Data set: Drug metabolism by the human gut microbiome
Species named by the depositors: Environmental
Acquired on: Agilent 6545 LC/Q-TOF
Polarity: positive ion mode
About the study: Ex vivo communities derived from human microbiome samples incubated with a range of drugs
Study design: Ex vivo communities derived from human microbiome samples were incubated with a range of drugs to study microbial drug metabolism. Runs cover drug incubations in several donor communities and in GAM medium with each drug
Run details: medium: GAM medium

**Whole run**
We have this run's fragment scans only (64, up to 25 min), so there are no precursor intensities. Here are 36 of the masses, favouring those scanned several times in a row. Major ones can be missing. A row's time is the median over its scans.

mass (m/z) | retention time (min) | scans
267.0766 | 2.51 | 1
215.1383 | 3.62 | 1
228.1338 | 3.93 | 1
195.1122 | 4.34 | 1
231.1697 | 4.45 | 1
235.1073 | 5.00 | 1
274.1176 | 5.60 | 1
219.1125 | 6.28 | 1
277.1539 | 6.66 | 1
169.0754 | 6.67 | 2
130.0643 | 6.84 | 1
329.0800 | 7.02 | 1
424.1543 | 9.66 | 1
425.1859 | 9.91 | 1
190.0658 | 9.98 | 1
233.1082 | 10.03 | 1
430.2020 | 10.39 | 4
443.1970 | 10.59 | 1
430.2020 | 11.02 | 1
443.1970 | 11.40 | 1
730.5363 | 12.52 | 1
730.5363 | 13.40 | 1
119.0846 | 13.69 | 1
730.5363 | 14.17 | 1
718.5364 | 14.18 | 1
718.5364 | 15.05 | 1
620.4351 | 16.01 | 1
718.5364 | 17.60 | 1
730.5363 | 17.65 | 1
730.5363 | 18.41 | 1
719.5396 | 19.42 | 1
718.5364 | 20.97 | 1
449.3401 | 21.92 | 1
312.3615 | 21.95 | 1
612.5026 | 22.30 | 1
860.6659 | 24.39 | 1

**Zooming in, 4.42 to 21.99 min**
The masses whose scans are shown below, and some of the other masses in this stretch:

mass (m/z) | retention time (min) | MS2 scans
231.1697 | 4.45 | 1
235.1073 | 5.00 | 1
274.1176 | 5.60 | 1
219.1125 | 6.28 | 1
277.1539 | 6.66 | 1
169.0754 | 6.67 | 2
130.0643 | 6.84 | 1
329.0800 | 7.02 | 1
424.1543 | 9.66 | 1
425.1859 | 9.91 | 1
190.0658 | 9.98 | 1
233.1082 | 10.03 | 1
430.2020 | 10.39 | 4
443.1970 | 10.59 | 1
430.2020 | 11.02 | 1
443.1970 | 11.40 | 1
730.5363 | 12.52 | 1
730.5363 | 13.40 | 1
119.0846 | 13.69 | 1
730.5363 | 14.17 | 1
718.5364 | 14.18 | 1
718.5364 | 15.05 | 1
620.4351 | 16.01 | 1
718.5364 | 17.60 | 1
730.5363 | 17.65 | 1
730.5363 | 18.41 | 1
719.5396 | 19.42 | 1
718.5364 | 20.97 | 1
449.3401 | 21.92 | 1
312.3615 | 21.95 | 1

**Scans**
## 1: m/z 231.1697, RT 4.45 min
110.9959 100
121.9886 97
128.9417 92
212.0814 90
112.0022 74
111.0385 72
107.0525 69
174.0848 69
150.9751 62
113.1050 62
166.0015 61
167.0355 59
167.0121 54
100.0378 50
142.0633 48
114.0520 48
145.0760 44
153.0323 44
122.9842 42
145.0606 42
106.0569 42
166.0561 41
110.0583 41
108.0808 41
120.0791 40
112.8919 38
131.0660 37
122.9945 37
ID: No annotation.

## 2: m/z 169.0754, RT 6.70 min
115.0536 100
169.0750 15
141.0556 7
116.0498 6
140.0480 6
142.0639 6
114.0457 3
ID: Putatively Norharman (C11H8N2, [M+H]+): c1ccc2c(c1)[nH]c1cnccc12 Regioisomers cannot be ruled out by MS2. Compound class: Organoheterocyclic compounds / Indoles and derivatives.
Peak formulas, by exact mass: 169.0750 = C11H9N2+ precursor; 142.0639 = C10H8N+; 140.0480 = C10H6N+; 116.0498 = C8H6N+; 115.0536 = C9H7+

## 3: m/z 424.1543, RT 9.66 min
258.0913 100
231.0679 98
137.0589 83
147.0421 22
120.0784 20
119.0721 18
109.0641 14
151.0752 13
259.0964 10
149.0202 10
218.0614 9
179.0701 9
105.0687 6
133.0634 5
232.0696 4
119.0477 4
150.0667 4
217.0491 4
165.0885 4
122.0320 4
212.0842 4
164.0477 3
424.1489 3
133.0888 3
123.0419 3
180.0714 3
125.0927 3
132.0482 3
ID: Tentative formulas, best first: C19H26N3O6S+, score 0.20.

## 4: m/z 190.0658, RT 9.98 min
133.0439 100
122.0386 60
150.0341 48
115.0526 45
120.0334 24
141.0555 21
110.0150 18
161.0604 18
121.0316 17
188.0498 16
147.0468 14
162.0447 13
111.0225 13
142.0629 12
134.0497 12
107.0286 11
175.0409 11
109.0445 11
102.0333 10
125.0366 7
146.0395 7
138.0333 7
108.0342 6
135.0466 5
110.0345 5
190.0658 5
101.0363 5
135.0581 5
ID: Mass differences fit CH4S to 142.0629.

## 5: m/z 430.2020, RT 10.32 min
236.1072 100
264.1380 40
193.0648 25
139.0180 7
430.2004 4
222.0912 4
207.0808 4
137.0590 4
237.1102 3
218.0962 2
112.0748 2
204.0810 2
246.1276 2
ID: Likely formula C24H28FNO5 ([M+H]+, ion C24H29FNO5+). (p = 0.97). Likely class: Organooxygen compounds.
Chance of each structure for C24H28FNO5 [M+H]+: COc1cc(C(C)=O)ccc1OCCCN1CCC(C(=O)c2ccc(F)cc2O)CC1 (in silico) 0.18; none of these 0.82

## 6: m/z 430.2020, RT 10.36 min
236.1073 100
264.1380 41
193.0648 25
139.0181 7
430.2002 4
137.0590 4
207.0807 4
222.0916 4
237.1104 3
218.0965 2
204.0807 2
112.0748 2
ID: Likely formula C24H28FNO5 ([M+H]+, ion C24H29FNO5+). (p = 0.97).
Chance of each structure for C24H28FNO5 [M+H]+: COc1cc(C(C)=O)ccc1OCCCN1CCC(C(=O)c2ccc(F)cc2O)CC1 (in silico) 0.18; none of these 0.82

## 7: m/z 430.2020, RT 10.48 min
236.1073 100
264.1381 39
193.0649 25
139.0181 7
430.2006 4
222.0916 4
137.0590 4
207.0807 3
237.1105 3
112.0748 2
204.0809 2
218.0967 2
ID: Likely formula C24H28FNO5 ([M+H]+, ion C24H29FNO5+). (p = 0.97). Likely class: Organooxygen compounds.
Chance of each structure for C24H28FNO5 [M+H]+: COc1cc(C(C)=O)ccc1OCCCN1CCC(C(=O)c2ccc(F)cc2O)CC1 (in silico) 0.18; none of these 0.82

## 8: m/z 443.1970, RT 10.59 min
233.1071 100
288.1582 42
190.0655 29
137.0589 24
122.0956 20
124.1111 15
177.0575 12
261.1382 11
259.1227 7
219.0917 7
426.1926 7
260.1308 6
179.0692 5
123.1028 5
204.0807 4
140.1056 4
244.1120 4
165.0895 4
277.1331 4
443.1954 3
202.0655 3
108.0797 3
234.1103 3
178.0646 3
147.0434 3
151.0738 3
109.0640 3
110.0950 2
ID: Tentatively COc1cc(C(C)=O)ccc1OCCC[N+]1([O-])CCC(c2noc3cc(F)ccc23)CC1 or a related isomer (C24H27FN2O5, [M+H]+). (p = 0.52). Likely class: Organooxygen compounds.
Peak formulas, by exact mass: 443.1954 = C24H28FN2O5+ precursor; 140.1056 = C8H14NO+; 124.1111 = C8H14N+; 122.0956 = C8H12N+
Chance of each structure for C24H27FN2O5 [M+H]+: COc1cc(C(C)=O)ccc1OCCC[N+]1([O-])CCC(c2noc3cc(F)ccc23)CC1 0.30; COc1cc(C(C)=O)ccc1OCCCN1CCC(c2c3ccc(F)cc3o[n+]2[O-])CC1 0.06; none of these 0.64

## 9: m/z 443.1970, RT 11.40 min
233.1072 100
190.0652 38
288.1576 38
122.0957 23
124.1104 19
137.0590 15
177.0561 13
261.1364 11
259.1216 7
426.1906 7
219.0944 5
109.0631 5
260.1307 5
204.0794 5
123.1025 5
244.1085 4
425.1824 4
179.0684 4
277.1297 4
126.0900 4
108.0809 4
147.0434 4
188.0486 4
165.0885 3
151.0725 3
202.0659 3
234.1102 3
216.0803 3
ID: Tentatively COc1cc(C(C)=O)ccc1OCCC[N+]1([O-])CCC(c2noc3cc(F)ccc23)CC1 or a related isomer (C24H27FN2O5, [M+H]+). (p = 0.52).
Peak formulas, by exact mass: 425.1824 = C24H26FN2O4+; 179.0684 = C10H11O3+; 177.0561 = C7H10FO4+; 124.1104 = C8H14N+; 109.0631 = C7H9O+
Chance of each structure for C24H27FN2O5 [M+H]+: COc1cc(C(C)=O)ccc1OCCC[N+]1([O-])CCC(c2noc3cc(F)ccc23)CC1 0.30; COc1cc(C(C)=O)ccc1OCCCN1CCC(c2c3ccc(F)cc3o[n+]2[O-])CC1 0.06; none of these 0.64

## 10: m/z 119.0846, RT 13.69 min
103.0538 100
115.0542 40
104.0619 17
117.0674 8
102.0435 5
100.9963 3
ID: Tentative composition C9H11+. (p = 0.90).
Peak formulas, by exact mass: 103.0538 = C8H7+

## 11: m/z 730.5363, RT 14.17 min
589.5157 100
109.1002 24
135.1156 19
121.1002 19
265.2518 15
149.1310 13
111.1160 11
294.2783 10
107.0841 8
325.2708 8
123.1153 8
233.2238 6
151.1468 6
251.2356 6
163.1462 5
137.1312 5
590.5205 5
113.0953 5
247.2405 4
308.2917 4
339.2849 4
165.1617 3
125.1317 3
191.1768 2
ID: Fragments are those of a phosphatidylethanolamine. Mass fits PE 35:2, C40H76NO8P, as [M+H]+. Only the total of carbons and double bonds is known.
Peak formulas, by exact mass: 589.5157 = C38H69O4+; 325.2708 = C20H37O3+; 308.2917 = C20H38NO+; 294.2783 = C19H36NO+; 265.2518 = C18H33O+; 251.2356 = C17H31O+; 247.2405 = C18H31+; 233.2238 = C17H29+; 163.1462 = C12H19+; 151.1468 = C11H19+; 149.1310 = C11H17+; 137.1312 = C10H17+; 135.1156 = C10H15+; 123.1153 = C9H15+; 121.1002 = C9H13+; 113.0953 = C7H13O+; 111.1160 = C8H15+; 109.1002 = C8H13+; 107.0841 = C8H11+

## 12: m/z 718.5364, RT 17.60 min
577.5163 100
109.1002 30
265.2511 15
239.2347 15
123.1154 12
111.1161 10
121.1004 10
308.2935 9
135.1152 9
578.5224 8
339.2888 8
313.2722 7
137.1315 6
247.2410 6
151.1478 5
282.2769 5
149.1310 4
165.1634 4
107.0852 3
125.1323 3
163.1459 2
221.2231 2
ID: Fragments are those of a phosphatidylethanolamine. Mass fits PE 34:1, C39H76NO8P, as [M+H]+.
Peak formulas, by exact mass: 577.5163 = C37H69O4+; 339.2888 = C21H39O3+; 313.2722 = C19H37O3+; 308.2935 = C20H38NO+; 282.2769 = C18H36NO+; 265.2511 = C18H33O+; 247.2410 = C18H31+; 239.2347 = C16H31O+; 165.1634 = C12H21+; 151.1478 = C11H19+; 149.1310 = C11H17+; 137.1315 = C10H17+; 135.1152 = C10H15+; 123.1154 = C9H15+; 121.1004 = C9H13+; 111.1161 = C8H15+; 109.1002 = C8H13+

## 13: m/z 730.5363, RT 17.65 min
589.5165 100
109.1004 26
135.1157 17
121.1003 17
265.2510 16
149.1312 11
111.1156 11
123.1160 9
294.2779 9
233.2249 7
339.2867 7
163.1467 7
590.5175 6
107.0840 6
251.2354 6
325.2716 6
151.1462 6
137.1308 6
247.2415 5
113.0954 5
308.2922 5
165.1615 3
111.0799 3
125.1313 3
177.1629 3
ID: [M+H]+ of PE 35:2, C40H76NO8P (rule-based lipid annotation).
Peak formulas, by exact mass: 589.5165 = C38H69O4+; 339.2867 = C21H39O3+; 325.2716 = C20H37O3+; 308.2922 = C20H38NO+; 294.2779 = C19H36NO+; 265.2510 = C18H33O+; 251.2354 = C17H31O+; 247.2415 = C18H31+; 233.2249 = C17H29+; 163.1467 = C12H19+; 151.1462 = C11H19+; 149.1312 = C11H17+; 137.1308 = C10H17+; 135.1157 = C10H15+; 123.1160 = C9H15+; 121.1003 = C9H13+; 113.0954 = C7H13O+; 111.1156 = C8H15+; 109.1004 = C8H13+; 107.0840 = C8H11+

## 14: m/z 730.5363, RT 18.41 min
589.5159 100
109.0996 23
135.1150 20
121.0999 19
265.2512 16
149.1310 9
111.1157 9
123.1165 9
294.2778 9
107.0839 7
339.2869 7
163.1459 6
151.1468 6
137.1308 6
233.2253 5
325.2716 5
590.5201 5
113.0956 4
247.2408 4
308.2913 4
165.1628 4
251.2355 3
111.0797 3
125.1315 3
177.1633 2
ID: phosphatidylethanolamine; PE 35:2; C40H76NO8P; [M+H]+. Only the total of carbons and double bonds is known.
Peak formulas, by exact mass: 589.5159 = C38H69O4+; 339.2869 = C21H39O3+; 325.2716 = C20H37O3+; 294.2778 = C19H36NO+; 265.2512 = C18H33O+; 247.2408 = C18H31+; 233.2253 = C17H29+; 151.1468 = C11H19+; 149.1310 = C11H17+; 137.1308 = C10H17+; 135.1150 = C10H15+; 123.1165 = C9H15+; 121.0999 = C9H13+; 113.0956 = C7H13O+; 111.1157 = C8H15+; 109.0996 = C8H13+; 107.0839 = C8H11+

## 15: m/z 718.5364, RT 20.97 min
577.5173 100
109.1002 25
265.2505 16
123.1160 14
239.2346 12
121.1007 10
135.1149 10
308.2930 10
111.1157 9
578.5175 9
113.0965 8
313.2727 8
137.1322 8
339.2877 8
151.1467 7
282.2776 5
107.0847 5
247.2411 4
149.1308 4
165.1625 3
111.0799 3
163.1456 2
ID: phosphatidylethanolamine; PE 34:1; C39H76NO8P; [M+H]+. Only the total of carbons and double bonds is known.
Peak formulas, by exact mass: 577.5173 = C37H69O4+; 339.2877 = C21H39O3+; 313.2727 = C19H37O3+; 308.2930 = C20H38NO+; 282.2776 = C18H36NO+; 265.2505 = C18H33O+; 247.2411 = C18H31+; 239.2346 = C16H31O+; 151.1467 = C11H19+; 137.1322 = C10H17+; 123.1160 = C9H15+; 121.1007 = C9H13+; 113.0965 = C7H13O+; 111.1157 = C8H15+; 109.1002 = C8H13+; 107.0847 = C8H11+

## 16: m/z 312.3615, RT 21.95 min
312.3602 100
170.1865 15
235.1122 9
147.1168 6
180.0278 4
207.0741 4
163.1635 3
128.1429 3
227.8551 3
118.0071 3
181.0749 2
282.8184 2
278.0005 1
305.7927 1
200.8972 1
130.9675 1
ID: By mass alone: 128.1429 C8H18N+.

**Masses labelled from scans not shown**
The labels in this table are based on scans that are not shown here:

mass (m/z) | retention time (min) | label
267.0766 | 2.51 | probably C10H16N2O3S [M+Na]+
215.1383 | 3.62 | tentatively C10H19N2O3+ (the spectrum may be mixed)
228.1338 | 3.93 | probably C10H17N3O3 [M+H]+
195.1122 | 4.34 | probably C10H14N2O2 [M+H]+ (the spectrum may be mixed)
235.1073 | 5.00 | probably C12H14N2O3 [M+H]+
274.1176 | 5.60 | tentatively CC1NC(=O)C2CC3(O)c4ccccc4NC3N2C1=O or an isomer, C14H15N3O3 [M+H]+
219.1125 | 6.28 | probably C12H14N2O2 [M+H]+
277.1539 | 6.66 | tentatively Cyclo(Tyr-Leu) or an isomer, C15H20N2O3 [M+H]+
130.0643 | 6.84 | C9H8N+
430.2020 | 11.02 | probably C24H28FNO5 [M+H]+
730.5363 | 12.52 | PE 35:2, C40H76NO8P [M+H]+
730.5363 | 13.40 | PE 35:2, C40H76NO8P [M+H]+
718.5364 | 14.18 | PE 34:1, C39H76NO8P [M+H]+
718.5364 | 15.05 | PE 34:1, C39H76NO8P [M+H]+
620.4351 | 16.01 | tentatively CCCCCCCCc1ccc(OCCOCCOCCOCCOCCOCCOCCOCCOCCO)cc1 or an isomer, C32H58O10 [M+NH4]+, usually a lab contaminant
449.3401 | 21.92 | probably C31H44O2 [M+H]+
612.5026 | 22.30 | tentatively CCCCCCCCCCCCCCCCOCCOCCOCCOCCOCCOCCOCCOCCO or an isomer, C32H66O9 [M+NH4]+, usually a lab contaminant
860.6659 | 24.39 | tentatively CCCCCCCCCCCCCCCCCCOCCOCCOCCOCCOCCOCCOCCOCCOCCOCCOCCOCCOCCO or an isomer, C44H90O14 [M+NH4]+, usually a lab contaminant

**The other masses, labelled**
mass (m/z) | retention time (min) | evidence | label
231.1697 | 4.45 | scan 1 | not assigned
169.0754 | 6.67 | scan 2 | putatively Norharman, C11H8N2 [M+H]+
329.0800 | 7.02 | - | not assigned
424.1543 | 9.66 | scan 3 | not assigned
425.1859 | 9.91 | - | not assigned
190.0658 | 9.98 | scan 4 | not assigned
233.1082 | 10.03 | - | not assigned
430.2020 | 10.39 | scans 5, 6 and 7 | probably C24H28FNO5 [M+H]+
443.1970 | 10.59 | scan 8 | tentatively COc1cc(C(C)=O)ccc1OCCC[N+]1([O-])CCC(c2noc3cc(F)ccc23)CC1 or an isomer, C24H27FN2O5 [M+H]+
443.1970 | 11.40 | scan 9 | tentatively COc1cc(C(C)=O)ccc1OCCC[N+]1([O-])CCC(c2noc3cc(F)ccc23)CC1 or an isomer, C24H27FN2O5 [M+H]+
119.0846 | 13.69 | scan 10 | tentatively C9H11+
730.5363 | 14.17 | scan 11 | PE 35:2, C40H76NO8P [M+H]+
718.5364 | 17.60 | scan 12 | PE 34:1, C39H76NO8P [M+H]+
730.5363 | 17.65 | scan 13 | PE 35:2, C40H76NO8P [M+H]+
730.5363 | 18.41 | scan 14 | PE 35:2, C40H76NO8P [M+H]+
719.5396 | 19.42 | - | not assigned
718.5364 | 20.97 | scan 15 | PE 34:1, C39H76NO8P [M+H]+
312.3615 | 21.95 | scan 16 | not assigned